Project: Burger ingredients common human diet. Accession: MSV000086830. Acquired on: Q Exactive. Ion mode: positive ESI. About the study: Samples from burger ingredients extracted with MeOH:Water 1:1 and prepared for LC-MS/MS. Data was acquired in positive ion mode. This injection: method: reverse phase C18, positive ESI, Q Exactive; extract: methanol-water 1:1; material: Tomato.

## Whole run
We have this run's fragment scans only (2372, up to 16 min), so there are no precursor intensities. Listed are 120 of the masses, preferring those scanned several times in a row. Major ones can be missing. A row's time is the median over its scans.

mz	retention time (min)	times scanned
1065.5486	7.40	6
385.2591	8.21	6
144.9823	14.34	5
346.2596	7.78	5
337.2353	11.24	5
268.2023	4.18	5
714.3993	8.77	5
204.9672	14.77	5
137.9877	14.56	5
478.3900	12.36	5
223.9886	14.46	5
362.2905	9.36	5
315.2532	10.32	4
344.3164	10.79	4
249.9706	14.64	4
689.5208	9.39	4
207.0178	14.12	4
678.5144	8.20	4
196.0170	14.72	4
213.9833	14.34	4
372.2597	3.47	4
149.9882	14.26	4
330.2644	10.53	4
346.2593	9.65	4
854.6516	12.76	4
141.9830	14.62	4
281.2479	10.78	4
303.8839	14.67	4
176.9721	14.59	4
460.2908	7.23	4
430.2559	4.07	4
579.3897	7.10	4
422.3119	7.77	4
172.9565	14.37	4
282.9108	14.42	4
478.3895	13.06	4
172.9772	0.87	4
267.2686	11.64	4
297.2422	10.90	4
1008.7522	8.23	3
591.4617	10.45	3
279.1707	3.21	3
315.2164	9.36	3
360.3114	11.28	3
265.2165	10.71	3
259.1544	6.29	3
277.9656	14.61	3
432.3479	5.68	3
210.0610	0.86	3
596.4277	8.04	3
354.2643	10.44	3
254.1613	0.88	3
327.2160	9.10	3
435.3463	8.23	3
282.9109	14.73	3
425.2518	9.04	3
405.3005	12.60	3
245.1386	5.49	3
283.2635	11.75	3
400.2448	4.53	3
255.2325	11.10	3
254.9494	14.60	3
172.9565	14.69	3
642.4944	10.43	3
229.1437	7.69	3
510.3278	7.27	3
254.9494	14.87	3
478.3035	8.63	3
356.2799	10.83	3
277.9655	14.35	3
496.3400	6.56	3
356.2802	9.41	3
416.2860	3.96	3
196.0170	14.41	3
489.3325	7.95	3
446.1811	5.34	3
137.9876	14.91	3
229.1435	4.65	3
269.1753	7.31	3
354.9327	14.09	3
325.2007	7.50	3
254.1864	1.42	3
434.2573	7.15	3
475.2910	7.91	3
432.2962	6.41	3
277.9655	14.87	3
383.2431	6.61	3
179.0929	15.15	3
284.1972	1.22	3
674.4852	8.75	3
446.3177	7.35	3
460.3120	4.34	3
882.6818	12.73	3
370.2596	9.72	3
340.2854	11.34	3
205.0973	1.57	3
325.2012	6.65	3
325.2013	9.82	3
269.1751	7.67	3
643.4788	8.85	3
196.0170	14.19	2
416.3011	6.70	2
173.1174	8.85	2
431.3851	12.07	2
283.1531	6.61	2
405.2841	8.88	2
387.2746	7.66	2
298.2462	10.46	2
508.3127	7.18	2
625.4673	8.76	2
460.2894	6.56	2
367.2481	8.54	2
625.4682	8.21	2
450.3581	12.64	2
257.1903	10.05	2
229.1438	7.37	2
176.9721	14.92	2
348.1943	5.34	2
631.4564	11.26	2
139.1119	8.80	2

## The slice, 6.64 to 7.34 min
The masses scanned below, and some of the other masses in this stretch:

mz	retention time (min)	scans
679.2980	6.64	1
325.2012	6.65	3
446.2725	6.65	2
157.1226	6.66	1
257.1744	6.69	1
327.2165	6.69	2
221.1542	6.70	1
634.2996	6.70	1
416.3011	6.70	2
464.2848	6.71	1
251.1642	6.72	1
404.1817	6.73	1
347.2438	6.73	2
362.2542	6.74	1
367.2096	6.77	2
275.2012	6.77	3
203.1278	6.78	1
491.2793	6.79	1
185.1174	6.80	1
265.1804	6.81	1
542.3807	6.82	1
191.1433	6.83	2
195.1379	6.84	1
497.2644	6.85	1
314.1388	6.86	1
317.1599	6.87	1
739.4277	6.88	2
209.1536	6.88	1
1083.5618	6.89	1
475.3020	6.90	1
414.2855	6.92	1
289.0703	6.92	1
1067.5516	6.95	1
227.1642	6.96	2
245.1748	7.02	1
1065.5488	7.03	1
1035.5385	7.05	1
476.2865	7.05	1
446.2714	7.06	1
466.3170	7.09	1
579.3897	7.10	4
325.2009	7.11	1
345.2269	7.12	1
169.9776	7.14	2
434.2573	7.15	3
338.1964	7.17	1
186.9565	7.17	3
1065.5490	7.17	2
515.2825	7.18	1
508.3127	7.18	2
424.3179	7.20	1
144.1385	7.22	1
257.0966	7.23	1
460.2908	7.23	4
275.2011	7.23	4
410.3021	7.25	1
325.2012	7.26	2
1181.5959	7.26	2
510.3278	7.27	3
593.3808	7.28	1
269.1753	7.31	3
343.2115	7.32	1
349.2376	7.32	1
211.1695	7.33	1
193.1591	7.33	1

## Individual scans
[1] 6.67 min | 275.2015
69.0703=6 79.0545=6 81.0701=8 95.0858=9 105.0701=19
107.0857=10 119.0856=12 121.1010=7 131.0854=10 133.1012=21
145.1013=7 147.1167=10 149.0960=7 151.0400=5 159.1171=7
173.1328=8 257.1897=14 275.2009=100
Ion formula C18H27O2+; adduct and structure open. Confidence 1.00. Likely class: Fatty Acyls.
Annotated peaks: 275.2009 C18H27O2+ (precursor) | 257.1897 C18H25O+ loss of H2O | 173.1328 C13H17+ loss of C5H10O2 | 159.1171 C12H15+ loss of C6H12O2 | 149.0960 C10H13O+ loss of C8H14O | 147.1167 C11H15+ loss of C7H12O2 | 145.1013 C11H13+ loss of C7H14O2 | 133.1012 C10H13+ loss of C8H14O2 | 131.0854 C10H11+ loss of C8H16O2 | 119.0856 C9H11+ loss of C9H16O2 | 107.0857 C8H11+ loss of C10H16O2 | 105.0701 C8H9+ loss of C10H18O2 | 95.0858 C7H11+ loss of C11H16O2 | 81.0701 C6H9+ loss of C12H18O2 | 79.0545 C6H7+ loss of C12H20O2 | 69.0703 C5H9+

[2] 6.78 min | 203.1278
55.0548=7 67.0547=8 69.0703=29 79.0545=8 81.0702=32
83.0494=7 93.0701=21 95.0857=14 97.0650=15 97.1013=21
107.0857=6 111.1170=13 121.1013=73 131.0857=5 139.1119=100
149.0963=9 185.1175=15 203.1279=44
Putatively Sebacic acid (C10H18O4, [M+H]+): C(CCCCCCC(=O)O)CC(=O)O Lipid shorthand: FA 10:1;O2.
Annotated peaks: 203.1279 C10H19O4+ (precursor) | 149.0963 C10H13O+ loss of 3 H2O | 139.1119 C9H15O+ loss of CH2O2 + H2O | 131.0857 C10H11+ | 111.1170 C8H15+ loss of C2H4O4 | 107.0857 C8H11+ | 97.1013 C7H13+ loss of C3H6O4 | 97.0650 C6H9O+ loss of C4H10O3 | 95.0857 C7H11+ loss of C3H8O4 | 93.0701 C7H9+ | 83.0494 C5H7O+ loss of C5H12O3 | 81.0702 C6H9+ loss of C4H10O4 | 79.0545 C6H7+ | 69.0703 C5H9+ loss of C5H10O4 | 67.0547 C5H7+ loss of C5H12O4 | 55.0548 C4H7+ loss of C6H12O4

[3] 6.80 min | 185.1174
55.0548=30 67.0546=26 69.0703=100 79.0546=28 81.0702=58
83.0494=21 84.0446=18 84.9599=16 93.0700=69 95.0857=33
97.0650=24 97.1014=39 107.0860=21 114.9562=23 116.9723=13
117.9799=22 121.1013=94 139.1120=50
Elutes with scan 2, and together they fit one molecule, C10H18O4, as [M+H]+ there and [M+H-H2O]+ here. So this ion is probably C10H17O3+.
Annotated peaks: 139.1120 C9H15O+ loss of CH2O2 | 107.0860 C8H11+ loss of C2H6O3 | 97.1014 C7H13+ loss of C3H4O3 | 97.0650 C6H9O+ loss of C4H8O2 | 95.0857 C7H11+ loss of C3H6O3 | 93.0700 C7H9+ loss of C3H8O3 | 83.0494 C5H7O+ loss of C5H10O2 | 81.0702 C6H9+ loss of C4H8O3 | 79.0546 C6H7+ loss of C4H10O3 | 69.0703 C5H9+ loss of C5H8O3 | 67.0546 C5H7+ loss of C5H10O3 | 55.0548 C4H7+ loss of C6H10O3

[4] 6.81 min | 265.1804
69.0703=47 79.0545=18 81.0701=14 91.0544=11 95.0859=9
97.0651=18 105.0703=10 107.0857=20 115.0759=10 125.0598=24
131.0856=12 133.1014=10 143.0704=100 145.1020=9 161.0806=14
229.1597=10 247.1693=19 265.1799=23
Precursor ion composition C16H25O3+; no structure assigned.
Annotated peaks: 265.1799 C16H25O3+ (precursor) | 247.1693 C16H23O2+ loss of H2O | 229.1597 C16H21O+ loss of 2 H2O | 145.1020 C11H13+ loss of C5H12O3 | 143.0704 C7H11O3+ loss of C9H14 | 133.1014 C10H13+ loss of C6H12O3 | 131.0856 C10H11+ loss of C6H14O3 | 125.0598 C7H9O2+ loss of C9H16O | 115.0759 C6H11O2+ loss of C10H14O | 107.0857 C8H11+ loss of C8H14O3 | 105.0703 C8H9+ loss of C8H16O3 | 97.0651 C6H9O+ loss of C10H16O2 | 95.0859 C7H11+ loss of C9H14O3 | 91.0544 C7H7+ loss of C9H18O3 | 81.0701 C6H9+ loss of C10H16O3 | 79.0545 C6H7+ loss of C10H18O3 | 69.0703 C5H9+ loss of C11H16O3

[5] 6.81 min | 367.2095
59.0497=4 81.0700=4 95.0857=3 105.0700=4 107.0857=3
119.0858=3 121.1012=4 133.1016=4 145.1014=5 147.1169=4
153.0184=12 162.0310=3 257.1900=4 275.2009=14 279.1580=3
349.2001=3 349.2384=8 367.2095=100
Likely formula C18H32O6 ([M+Na]+, ion C18H32NaO6+). Confidence 0.94.
Candidates for C18H32O6 [M+Na]+, with the chance of each: FA 18:2+4O, CCC(O)C1CC(O)C(C=CC(O)CCCCCCCC(=O)O)O1 (0.04) | delta14-9-PhytoF, CCC(O)C=CC(O)C1CC(O)C(CCCCCCCC(=O)O)O1 (0.04) | delta10-13-PhytoF, CCC1OC(C(O)C=CC(O)CCCCCCCC(=O)O)CC1O (0.03) | other (0.89)
Annotated peaks: 367.2095 C18H32NaO6+ (precursor) | 349.2001 C18H30NaO5+ loss of H2O | 279.1580 C14H24NaO4+ loss of C4H8O2 | 275.2009 C18H27O2+ | 153.0184 C7H5O4+ | 147.1169 C11H15+ | 145.1014 C11H13+ | 133.1016 C10H13+ | 119.0858 C9H11+ | 107.0857 C8H11+ | 105.0700 C8H9+ | 95.0857 C7H11+ | 81.0700 C6H9+ | 59.0497 C3H7O+

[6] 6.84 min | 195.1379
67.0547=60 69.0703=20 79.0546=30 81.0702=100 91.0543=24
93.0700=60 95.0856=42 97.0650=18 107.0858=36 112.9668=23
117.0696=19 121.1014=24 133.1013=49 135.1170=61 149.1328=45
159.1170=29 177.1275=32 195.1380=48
Ion formula C12H19O2+; adduct and structure open. Confidence 1.00.
Annotated peaks: 195.1380 C12H19O2+ (precursor) | 177.1275 C12H17O+ loss of H2O | 159.1170 C12H15+ loss of 2 H2O | 149.1328 C11H17+ loss of CH2O2 | 135.1170 C10H15+ loss of C2H4O2 | 133.1013 C10H13+ loss of C2H6O2 | 117.0696 C9H9+ | 107.0858 C8H11+ loss of C4H8O2 | 97.0650 C6H9O+ loss of C6H10O | 95.0856 C7H11+ loss of C5H8O2 | 93.0700 C7H9+ loss of C5H10O2 | 91.0543 C7H7+ loss of C5H12O2 | 81.0702 C6H9+ loss of C6H10O2 | 79.0546 C6H7+ loss of C6H12O2 | 69.0703 C5H9+ loss of C7H10O2 | 67.0547 C5H7+ loss of C7H12O2

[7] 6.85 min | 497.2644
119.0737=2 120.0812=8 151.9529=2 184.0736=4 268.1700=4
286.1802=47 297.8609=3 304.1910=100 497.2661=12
Ion formula probably C28H37N2O6+. Confidence 0.50.
Annotated peaks: 497.2661 C28H37N2O6+ (precursor) | 304.1910 C18H26NO3+ loss of C10H11NO3 | 286.1802 C18H24NO2+ | 268.1700 C18H22NO+ | 120.0812 C8H10N+

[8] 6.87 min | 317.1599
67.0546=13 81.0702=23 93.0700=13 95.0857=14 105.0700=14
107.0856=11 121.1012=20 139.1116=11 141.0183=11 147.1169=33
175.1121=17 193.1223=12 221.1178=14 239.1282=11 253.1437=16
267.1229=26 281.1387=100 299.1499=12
Likely formula C15H24O7 ([M+H]+, ion C15H25O7+). Confidence 0.96.
Annotated peaks: 299.1499 C15H23O6+ loss of H2O | 281.1387 C15H21O5+ loss of 2 H2O | 267.1229 C14H19O5+ | 253.1437 C14H21O4+ loss of CH2O2 + H2O | 239.1282 C13H19O4+ loss of C2H6O3 | 221.1178 C13H17O3+ | 193.1223 C12H17O2+ loss of C3H8O5 | 175.1121 C12H15O+ | 147.1169 C11H15+ loss of C4H10O7 | 141.0183 C6H5O4+ loss of C9H20O3 | 139.1116 C9H15O+ loss of C6H10O6 | 107.0856 C8H11+ | 105.0700 C8H9+ | 95.0857 C7H11+ | 93.0700 C7H9+ | 81.0702 C6H9+ | 67.0546 C5H7+

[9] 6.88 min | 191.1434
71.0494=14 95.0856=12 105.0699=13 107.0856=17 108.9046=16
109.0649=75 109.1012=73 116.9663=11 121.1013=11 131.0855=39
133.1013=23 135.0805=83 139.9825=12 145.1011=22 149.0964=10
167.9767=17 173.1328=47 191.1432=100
Ion formula C13H19O+; adduct and structure open. Confidence 1.00.
Annotated peaks: 191.1432 C13H19O+ (precursor) | 173.1328 C13H17+ loss of H2O | 149.0964 C10H13O+ loss of C3H6 | 145.1011 C11H13+ loss of C2H6O | 135.0805 C9H11O+ loss of C4H8 | 133.1013 C10H13+ loss of C3H6O | 131.0855 C10H11+ loss of C3H8O | 109.1012 C8H13+ loss of C5H6O | 109.0649 C7H9O+ loss of C6H10 | 107.0856 C8H11+ loss of C5H8O | 105.0699 C8H9+ loss of C5H10O | 95.0856 C7H11+ loss of C6H8O | 71.0494 C4H7O+ loss of C9H12

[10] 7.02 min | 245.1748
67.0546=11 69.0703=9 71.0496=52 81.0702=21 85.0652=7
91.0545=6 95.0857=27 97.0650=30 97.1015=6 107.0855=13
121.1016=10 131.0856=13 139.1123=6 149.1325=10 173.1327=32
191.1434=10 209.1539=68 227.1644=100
Likely formula C13H24O4 ([M+H]+, ion C13H25O4+). Confidence 0.93.
Annotated peaks: 227.1644 C13H23O3+ loss of H2O | 209.1539 C13H21O2+ loss of 2 H2O | 191.1434 C13H19O+ loss of 3 H2O | 173.1327 C13H17+ | 149.1325 C11H17+ | 139.1123 C9H15O+ loss of C4H10O3 | 131.0856 C10H11+ | 107.0855 C8H11+ | 97.1015 C7H13+ loss of C6H12O4 | 97.0650 C6H9O+ loss of C7H16O3 | 95.0857 C7H11+ loss of C6H14O4 | 91.0545 C7H7+ | 85.0652 C5H9O+ loss of C8H16O3 | 81.0702 C6H9+ loss of C7H16O4 | 71.0496 C4H7O+ loss of C9H18O3 | 69.0703 C5H9+ loss of C8H16O4 | 67.0546 C5H7+ loss of C8H18O4

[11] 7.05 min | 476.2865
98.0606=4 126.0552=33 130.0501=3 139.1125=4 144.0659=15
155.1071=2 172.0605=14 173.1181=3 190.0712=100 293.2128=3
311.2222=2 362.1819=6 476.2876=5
Fragments with one fitting formula: 144.0659 C6H10NO3+, 126.0552 C6H8NO2+.

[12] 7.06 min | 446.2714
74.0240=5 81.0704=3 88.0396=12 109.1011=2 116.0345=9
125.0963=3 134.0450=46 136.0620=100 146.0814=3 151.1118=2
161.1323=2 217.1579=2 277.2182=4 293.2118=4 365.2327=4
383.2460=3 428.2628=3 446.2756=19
Fragments with one fitting formula: 136.0620 C5H6N5+, 116.0345 C4H6NO3+, 88.0396 C3H6NO2+, 74.0240 C2H4NO2+.

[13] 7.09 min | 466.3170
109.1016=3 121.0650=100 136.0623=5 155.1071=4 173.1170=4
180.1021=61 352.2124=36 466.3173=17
Ion formula probably C26H44NO6+. Confidence 0.51.
Annotated peaks: 466.3173 C26H44NO6+ (precursor) | 352.2124 C19H30NO5+ loss of C7H14O | 180.1021 C10H14NO2+ | 121.0650 C8H9O+

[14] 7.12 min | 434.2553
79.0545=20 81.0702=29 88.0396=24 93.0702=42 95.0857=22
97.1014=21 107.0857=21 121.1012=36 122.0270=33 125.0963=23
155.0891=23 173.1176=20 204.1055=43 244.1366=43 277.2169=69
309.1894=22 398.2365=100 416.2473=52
Likely formula C21H39NO6S ([M+H]+, ion C21H40NO6S+). Confidence 0.94.
Annotated peaks: 416.2473 C21H38NO5S+ loss of H2O | 398.2365 C21H36NO4S+ loss of 2 H2O | 309.1894 C18H29O2S+ | 277.2169 C18H29O2+ | 244.1366 C12H22NO2S+ loss of C9H18O4 | 204.1055 C9H18NO2S+ | 173.1176 C9H17O3+ | 155.0891 C9H15S+ | 125.0963 C8H13O+ | 122.0270 C3H8NO2S+ | 107.0857 C8H11+ | 97.1014 C7H13+ | 95.0857 C7H11+ | 93.0702 C7H9+ | 88.0396 C3H6NO2+ | 81.0702 C6H9+ | 79.0545 C6H7+

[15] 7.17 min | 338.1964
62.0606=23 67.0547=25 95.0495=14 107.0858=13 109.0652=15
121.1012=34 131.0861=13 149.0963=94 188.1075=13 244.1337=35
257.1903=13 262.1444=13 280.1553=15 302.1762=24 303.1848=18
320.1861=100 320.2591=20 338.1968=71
Ion formula C18H28NO5+; adduct and structure open. Confidence 0.99.
Annotated peaks: 338.1968 C18H28NO5+ (precursor) | 320.1861 C18H26NO4+ loss of H2O | 302.1762 C18H24NO3+ loss of 2 H2O | 280.1553 C15H22NO4+ loss of C3H6O | 262.1444 C15H20NO3+ loss of C3H8O2 | 244.1337 C15H18NO2+ | 188.1075 C12H14NO+ loss of C6H14O4 | 149.0963 C10H13O+ loss of C8H15NO4 | 131.0861 C10H11+ | 109.0652 C7H9O+ | 107.0858 C8H11+ | 95.0495 C6H7O+ | 67.0547 C5H7+ | 62.0606 C2H8NO+

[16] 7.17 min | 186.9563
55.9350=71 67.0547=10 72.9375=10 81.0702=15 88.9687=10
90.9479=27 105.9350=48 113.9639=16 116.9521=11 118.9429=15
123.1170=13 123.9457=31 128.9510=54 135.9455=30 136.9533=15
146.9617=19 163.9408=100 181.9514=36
Reads as inorganic or metal-containing ion. Confidence 0.80.

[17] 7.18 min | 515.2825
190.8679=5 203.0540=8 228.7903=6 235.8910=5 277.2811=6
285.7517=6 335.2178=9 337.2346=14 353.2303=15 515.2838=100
Ion formula probably C24H44NaO10+.

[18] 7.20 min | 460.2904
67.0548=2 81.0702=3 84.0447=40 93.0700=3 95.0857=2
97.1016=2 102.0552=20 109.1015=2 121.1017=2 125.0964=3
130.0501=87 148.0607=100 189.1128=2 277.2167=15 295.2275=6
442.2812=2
Likely formula C23H41NO8 ([M+H]+, ion C23H42NO8+). Confidence 0.95.
Annotated peaks: 295.2275 C18H31O3+ loss of C5H11NO5 | 277.2167 C18H29O2+ loss of C5H13NO6 | 148.0607 C5H10NO4+ | 130.0501 C5H8NO3+ | 102.0552 C4H8NO2+ | 84.0447 C4H6NO+

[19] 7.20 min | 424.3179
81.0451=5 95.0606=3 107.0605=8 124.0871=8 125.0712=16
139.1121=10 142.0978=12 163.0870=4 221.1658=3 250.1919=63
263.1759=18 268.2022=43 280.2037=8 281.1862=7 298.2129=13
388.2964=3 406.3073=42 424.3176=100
Ion formula probably C23H42N3O4+. Confidence 0.67.
Annotated peaks: 424.3176 C23H42N3O4+ (precursor) | 406.3073 C23H40N3O3+ loss of H2O | 388.2964 C23H38N3O2+ loss of 2 H2O | 298.2129 C15H28N3O3+ loss of C8H14O | 281.1862 C15H25N2O3+ loss of C8H17NO | 280.2037 C17H28O3+• | 268.2022 C14H26N3O2+ loss of C9H16O2 | 263.1759 C15H23N2O2+ loss of C8H19NO2 | 250.1919 C14H24N3O+ loss of C9H18O3 | 221.1658 C13H21N2O+ | 163.0870 C9H11N2O+ | 142.0978 C6H12N3O+ | 139.1121 C9H15O+ | 125.0712 C6H9N2O+ | 124.0871 C6H10N3+ | 107.0605 C6H7N2+ | 95.0606 C5H7N2+ | 81.0451 C4H5N2+

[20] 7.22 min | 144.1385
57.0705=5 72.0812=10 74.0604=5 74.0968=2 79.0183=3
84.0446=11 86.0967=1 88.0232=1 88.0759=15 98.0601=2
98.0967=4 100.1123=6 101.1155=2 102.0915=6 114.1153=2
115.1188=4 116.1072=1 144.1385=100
Likely formula C8H17NO ([M+H]+, ion C8H18NO+). Confidence 0.76.
Annotated peaks: 144.1385 C8H18NO+ (precursor) | 116.1072 C6H14NO+ loss of C2H4 | 102.0915 C5H12NO+ loss of C3H6 | 100.1123 C6H14N+ loss of C2H4O | 98.0967 C6H12N+ loss of C2H6O | 88.0759 C4H10NO+ loss of C4H8 | 86.0967 C5H12N+ loss of C3H6O | 74.0968 C4H12N+ loss of C4H6O | 74.0604 C3H8NO+ loss of C5H10 | 72.0812 C4H10N+ loss of C4H8O | 57.0705 C4H9+ loss of C4H9NO

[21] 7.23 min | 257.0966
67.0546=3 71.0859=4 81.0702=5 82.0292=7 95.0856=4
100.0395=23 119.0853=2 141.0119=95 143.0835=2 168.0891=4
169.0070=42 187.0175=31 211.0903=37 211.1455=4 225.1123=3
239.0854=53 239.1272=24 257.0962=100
Ion formula probably C11H17N2O3S+. Confidence 0.69.
Annotated peaks: 257.0962 C11H17N2O3S+ (precursor) | 239.0854 C11H15N2O2S+ loss of H2O | 211.0903 C10H15N2OS+ loss of CH2O2 | 187.0175 C6H7N2O3S+ loss of C5H10 | 169.0070 C6H5N2O2S+ loss of C5H12O | 141.0119 C5H5N2OS+ loss of C6H12O2 | 100.0395 C4H6NO2+ loss of C7H11NOS | 95.0856 C7H11+ loss of C4H6N2O3S | 82.0292 C4H4NO+ loss of C7H13NO2S | 81.0702 C6H9+ loss of C5H8N2O3S | 71.0859 C5H11+ loss of C6H6N2O3S

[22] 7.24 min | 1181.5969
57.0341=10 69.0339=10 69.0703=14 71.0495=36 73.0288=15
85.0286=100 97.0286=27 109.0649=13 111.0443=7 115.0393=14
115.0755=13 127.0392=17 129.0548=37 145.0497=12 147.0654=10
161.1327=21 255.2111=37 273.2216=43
Tentatively CC1CCC2(OC1)OC1CC3C4CCC5CC(OC6OC(CO)C(OC7OC(CO)C(O)C(OC8OCC(O)C(O)C8O)C7OC7OC(CO)C(O)C(O)C7O)C(O)C6OC6OC(C)C(O)C(O)C6O)CCC5(C)C4CCC3(C)C1C2C or a related isomer (C56H92O26, [M+H]+). Confidence 0.53.
Annotated peaks: 273.2216 C19H29O+ | 255.2111 C19H27+ | 161.1327 C12H17+ | 147.0654 C6H11O4+ | 145.0497 C6H9O4+ | 129.0548 C6H9O3+ | 127.0392 C6H7O3+ | 115.0755 C6H11O2+ | 115.0393 C5H7O3+ | 111.0443 C6H7O2+ | 109.0649 C7H9O+ | 97.0286 C5H5O2+ | 85.0286 C4H5O2+ | 73.0288 C3H5O2+ | 71.0495 C4H7O+ | 69.0703 C5H9+ | 69.0339 C4H5O+ | 57.0341 C3H5O+

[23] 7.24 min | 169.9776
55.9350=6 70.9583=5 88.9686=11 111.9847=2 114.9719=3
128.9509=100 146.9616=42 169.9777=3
Reads as inorganic or metal-containing ion. Confidence 0.80.

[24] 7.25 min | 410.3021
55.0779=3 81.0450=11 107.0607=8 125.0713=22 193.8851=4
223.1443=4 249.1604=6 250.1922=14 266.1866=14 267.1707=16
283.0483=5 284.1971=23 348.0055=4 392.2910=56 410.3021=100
Likely formula C22H39N3O4 ([M+H]+, ion C22H40N3O4+). Confidence 0.78.
Annotated peaks: 410.3021 C22H40N3O4+ (precursor) | 392.2910 C22H38N3O3+ loss of H2O | 284.1971 C14H26N3O3+ loss of C8H14O | 267.1707 C14H23N2O3+ loss of C8H17NO | 266.1866 C14H24N3O2+ loss of C8H16O2 | 250.1922 C14H24N3O+ loss of C8H16O3 | 249.1604 C14H21N2O2+ loss of C8H19NO2 | 223.1443 C12H19N2O2+ loss of C10H21NO2 | 125.0713 C6H9N2O+ | 107.0607 C6H7N2+ | 81.0450 C4H5N2+

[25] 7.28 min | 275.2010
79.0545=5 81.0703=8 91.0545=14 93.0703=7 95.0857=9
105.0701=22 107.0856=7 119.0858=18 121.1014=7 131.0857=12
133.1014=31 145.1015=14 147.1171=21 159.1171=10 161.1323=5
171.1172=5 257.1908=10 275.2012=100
Ion formula C18H27O2+; adduct and structure open. Confidence 1.00.
Annotated peaks: 275.2012 C18H27O2+ (precursor) | 257.1908 C18H25O+ loss of H2O | 171.1172 C13H15+ loss of C5H12O2 | 161.1323 C12H17+ loss of C6H10O2 | 159.1171 C12H15+ loss of C6H12O2 | 147.1171 C11H15+ loss of C7H12O2 | 145.1015 C11H13+ loss of C7H14O2 | 133.1014 C10H13+ loss of C8H14O2 | 131.0857 C10H11+ loss of C8H16O2 | 119.0858 C9H11+ loss of C9H16O2 | 107.0856 C8H11+ loss of C10H16O2 | 105.0701 C8H9+ loss of C10H18O2 | 95.0857 C7H11+ loss of C11H16O2 | 93.0703 C7H9+ loss of C11H18O2 | 91.0545 C7H7+ loss of C11H20O2 | 81.0703 C6H9+ loss of C12H18O2 | 79.0545 C6H7+ loss of C12H20O2

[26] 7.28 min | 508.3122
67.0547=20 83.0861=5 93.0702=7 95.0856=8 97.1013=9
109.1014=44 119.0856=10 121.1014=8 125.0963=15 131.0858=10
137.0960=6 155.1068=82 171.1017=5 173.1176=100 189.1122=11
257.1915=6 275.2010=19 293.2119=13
Ion formula probably C24H46NO10+. Confidence 0.78.
Annotated peaks: 275.2010 C18H27O2+ | 189.1122 C9H17O4+ | 173.1176 C9H17O3+ | 171.1017 C9H15O3+ | 155.1068 C9H15O2+ | 137.0960 C9H13O+ | 131.0858 C10H11+ | 125.0963 C8H13O+ | 119.0856 C9H11+ | 109.1014 C8H13+ | 97.1013 C7H13+ | 95.0856 C7H11+ | 93.0702 C7H9+ | 83.0861 C6H11+ | 67.0547 C5H7+

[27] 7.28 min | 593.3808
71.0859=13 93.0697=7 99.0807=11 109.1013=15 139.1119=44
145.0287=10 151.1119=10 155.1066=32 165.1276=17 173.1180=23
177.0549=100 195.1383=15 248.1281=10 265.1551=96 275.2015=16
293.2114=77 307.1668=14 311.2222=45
Ranked ion formulas (unconfirmed): C32H53N2O8+ 0.34. Fragments with one fitting formula: 173.1180 C9H17O3+, 165.1276 C11H17O+, 155.1066 C9H15O2+, 151.1119 C10H15O+, 139.1119 C9H15O+, 109.1013 C8H13+, 99.0807 C6H11O+, 93.0697 C7H9+, 71.0859 C5H11+.

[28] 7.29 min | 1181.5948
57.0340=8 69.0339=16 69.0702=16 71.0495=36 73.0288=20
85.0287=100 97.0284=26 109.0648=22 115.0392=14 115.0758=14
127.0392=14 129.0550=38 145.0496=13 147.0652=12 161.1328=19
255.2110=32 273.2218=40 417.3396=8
Ion formula C56H93O26+; adduct and structure open. Confidence 0.99. Likely class: Steroids and steroid derivatives.
Annotated peaks: 273.2218 C19H29O+ | 255.2110 C19H27+ | 161.1328 C12H17+ | 147.0652 C6H11O4+ | 145.0496 C6H9O4+ | 129.0550 C6H9O3+ | 127.0392 C6H7O3+ | 115.0758 C6H11O2+ | 115.0392 C5H7O3+ | 109.0648 C7H9O+ | 97.0284 C5H5O2+ | 85.0287 C4H5O2+ | 73.0288 C3H5O2+ | 71.0495 C4H7O+ | 69.0702 C5H9+ | 69.0339 C4H5O+ | 57.0340 C3H5O+

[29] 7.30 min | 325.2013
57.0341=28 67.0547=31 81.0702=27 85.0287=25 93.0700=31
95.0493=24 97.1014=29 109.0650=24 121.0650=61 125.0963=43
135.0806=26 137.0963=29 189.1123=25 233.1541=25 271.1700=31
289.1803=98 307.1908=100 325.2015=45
Ion formula C18H29O5+; adduct and structure open. Confidence 1.00.
Annotated peaks: 325.2015 C18H29O5+ (precursor) | 307.1908 C18H27O4+ loss of H2O | 289.1803 C18H25O3+ loss of 2 H2O | 271.1700 C18H23O2+ loss of 3 H2O | 233.1541 C15H21O2+ loss of C3H8O3 | 189.1123 C9H17O4+ loss of C9H12O | 137.0963 C9H13O+ loss of C9H16O4 | 135.0806 C9H11O+ loss of C9H18O4 | 125.0963 C8H13O+ | 121.0650 C8H9O+ | 109.0650 C7H9O+ | 97.1014 C7H13+ | 95.0493 C6H7O+ | 93.0700 C7H9+ | 85.0287 C4H5O2+ | 81.0702 C6H9+ | 67.0547 C5H7+ | 57.0341 C3H5O+

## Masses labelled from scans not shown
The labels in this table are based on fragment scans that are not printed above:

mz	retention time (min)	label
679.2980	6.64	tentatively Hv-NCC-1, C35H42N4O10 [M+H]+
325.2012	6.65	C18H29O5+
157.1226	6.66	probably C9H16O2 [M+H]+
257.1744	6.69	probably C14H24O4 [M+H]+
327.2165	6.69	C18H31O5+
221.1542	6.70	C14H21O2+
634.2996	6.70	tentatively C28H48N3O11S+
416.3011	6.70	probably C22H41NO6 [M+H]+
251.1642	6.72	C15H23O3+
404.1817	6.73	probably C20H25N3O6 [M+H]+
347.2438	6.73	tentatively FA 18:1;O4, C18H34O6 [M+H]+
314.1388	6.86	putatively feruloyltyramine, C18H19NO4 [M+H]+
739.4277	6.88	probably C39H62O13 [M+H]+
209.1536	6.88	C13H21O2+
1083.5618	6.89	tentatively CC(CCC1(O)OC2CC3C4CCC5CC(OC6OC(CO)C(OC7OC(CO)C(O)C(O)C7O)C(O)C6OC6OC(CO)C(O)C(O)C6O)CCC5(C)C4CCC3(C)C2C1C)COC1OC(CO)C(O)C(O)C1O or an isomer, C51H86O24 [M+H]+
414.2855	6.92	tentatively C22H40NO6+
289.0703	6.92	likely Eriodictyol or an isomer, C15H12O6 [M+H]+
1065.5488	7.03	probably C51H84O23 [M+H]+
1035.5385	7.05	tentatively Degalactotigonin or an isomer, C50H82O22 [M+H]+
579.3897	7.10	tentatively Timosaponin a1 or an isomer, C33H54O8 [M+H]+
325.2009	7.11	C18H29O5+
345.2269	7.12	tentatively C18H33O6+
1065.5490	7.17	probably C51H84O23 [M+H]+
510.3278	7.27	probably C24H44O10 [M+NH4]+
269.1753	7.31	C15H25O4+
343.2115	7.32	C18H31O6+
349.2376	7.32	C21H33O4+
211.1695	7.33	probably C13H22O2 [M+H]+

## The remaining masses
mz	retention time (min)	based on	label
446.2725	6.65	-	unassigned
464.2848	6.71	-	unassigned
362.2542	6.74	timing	probably [M+NH4]+ of the molecule that gives 367.2096 (C18H32O6)
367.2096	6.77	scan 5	probably C18H32O6 [M+Na]+
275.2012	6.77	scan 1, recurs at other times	C18H27O2+ (perhaps background, or a peak's tail)
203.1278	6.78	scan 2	putatively Sebacic acid, C10H18O4 [M+H]+
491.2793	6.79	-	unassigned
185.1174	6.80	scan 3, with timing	probably [M+H-H2O]+ of the molecule that gives 203.1278 (putatively Sebacic acid)
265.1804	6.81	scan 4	C16H25O3+
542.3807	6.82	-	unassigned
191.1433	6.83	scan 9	C13H19O+
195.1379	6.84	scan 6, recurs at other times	C12H19O2+ (perhaps background, or a peak's tail)
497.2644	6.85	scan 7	tentatively C28H37N2O6+
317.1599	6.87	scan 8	probably C15H24O7 [M+H]+
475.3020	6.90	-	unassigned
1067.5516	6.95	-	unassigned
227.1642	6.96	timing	probably [M+H-H2O]+ of the molecule that gives 245.1748 (C13H24O4)
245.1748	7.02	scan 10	probably C13H24O4 [M+H]+
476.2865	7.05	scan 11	unassigned
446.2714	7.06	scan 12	unassigned
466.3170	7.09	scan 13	tentatively C26H44NO6+
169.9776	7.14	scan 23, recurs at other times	probably an inorganic or metal-containing ion (perhaps background, or a peak's tail)
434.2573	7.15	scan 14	probably C21H39NO6S [M+H]+
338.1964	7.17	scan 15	C18H28NO5+
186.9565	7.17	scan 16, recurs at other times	probably an inorganic or metal-containing ion (perhaps background, or a peak's tail)
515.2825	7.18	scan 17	tentatively C24H44NaO10+
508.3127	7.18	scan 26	tentatively C24H46NO10+
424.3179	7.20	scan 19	tentatively C23H42N3O4+
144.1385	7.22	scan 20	probably C8H17NO [M+H]+
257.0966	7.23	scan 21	tentatively C11H17N2O3S+
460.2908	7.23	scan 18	probably C23H41NO8 [M+H]+
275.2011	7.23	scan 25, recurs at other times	C18H27O2+ (perhaps background, or a peak's tail)
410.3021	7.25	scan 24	probably C22H39N3O4 [M+H]+
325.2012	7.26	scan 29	C18H29O5+
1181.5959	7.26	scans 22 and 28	tentatively CC1CCC2(OC1)OC1CC3C4CCC5CC(OC6OC(CO)C(OC7OC(CO)C(O)C(OC8OCC(O)C(O)C8O)C7OC7OC(CO)C(O)C(O)C7O)C(O)C6OC6OC(C)C(O)C(O)C6O)CCC5(C)C4CCC3(C)C1C2C or an isomer, C56H92O26 [M+H]+
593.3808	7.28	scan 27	unassigned
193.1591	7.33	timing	probably [M+H-H2O]+ of the molecule that gives 211.1695 (C13H22O2)

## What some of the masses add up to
- At 6.77 min, 2 masses probably come from one molecule, C18H32O6: 367.2096 [M+Na]+ and 362.2542 [M+NH4]+.
- At 6.78 min, 2 masses probably come from one molecule, putatively Sebacic acid (C10H18O4): 203.1278 [M+H]+ and 185.1174 [M+H-H2O]+.
- At 7.02 min, 2 masses probably come from one molecule, C13H24O4: 245.1748 [M+H]+ and 227.1642 [M+H-H2O]+.
- At 7.33 min, 2 masses probably come from one molecule, C13H22O2: 211.1695 [M+H]+ and 193.1591 [M+H-H2O]+.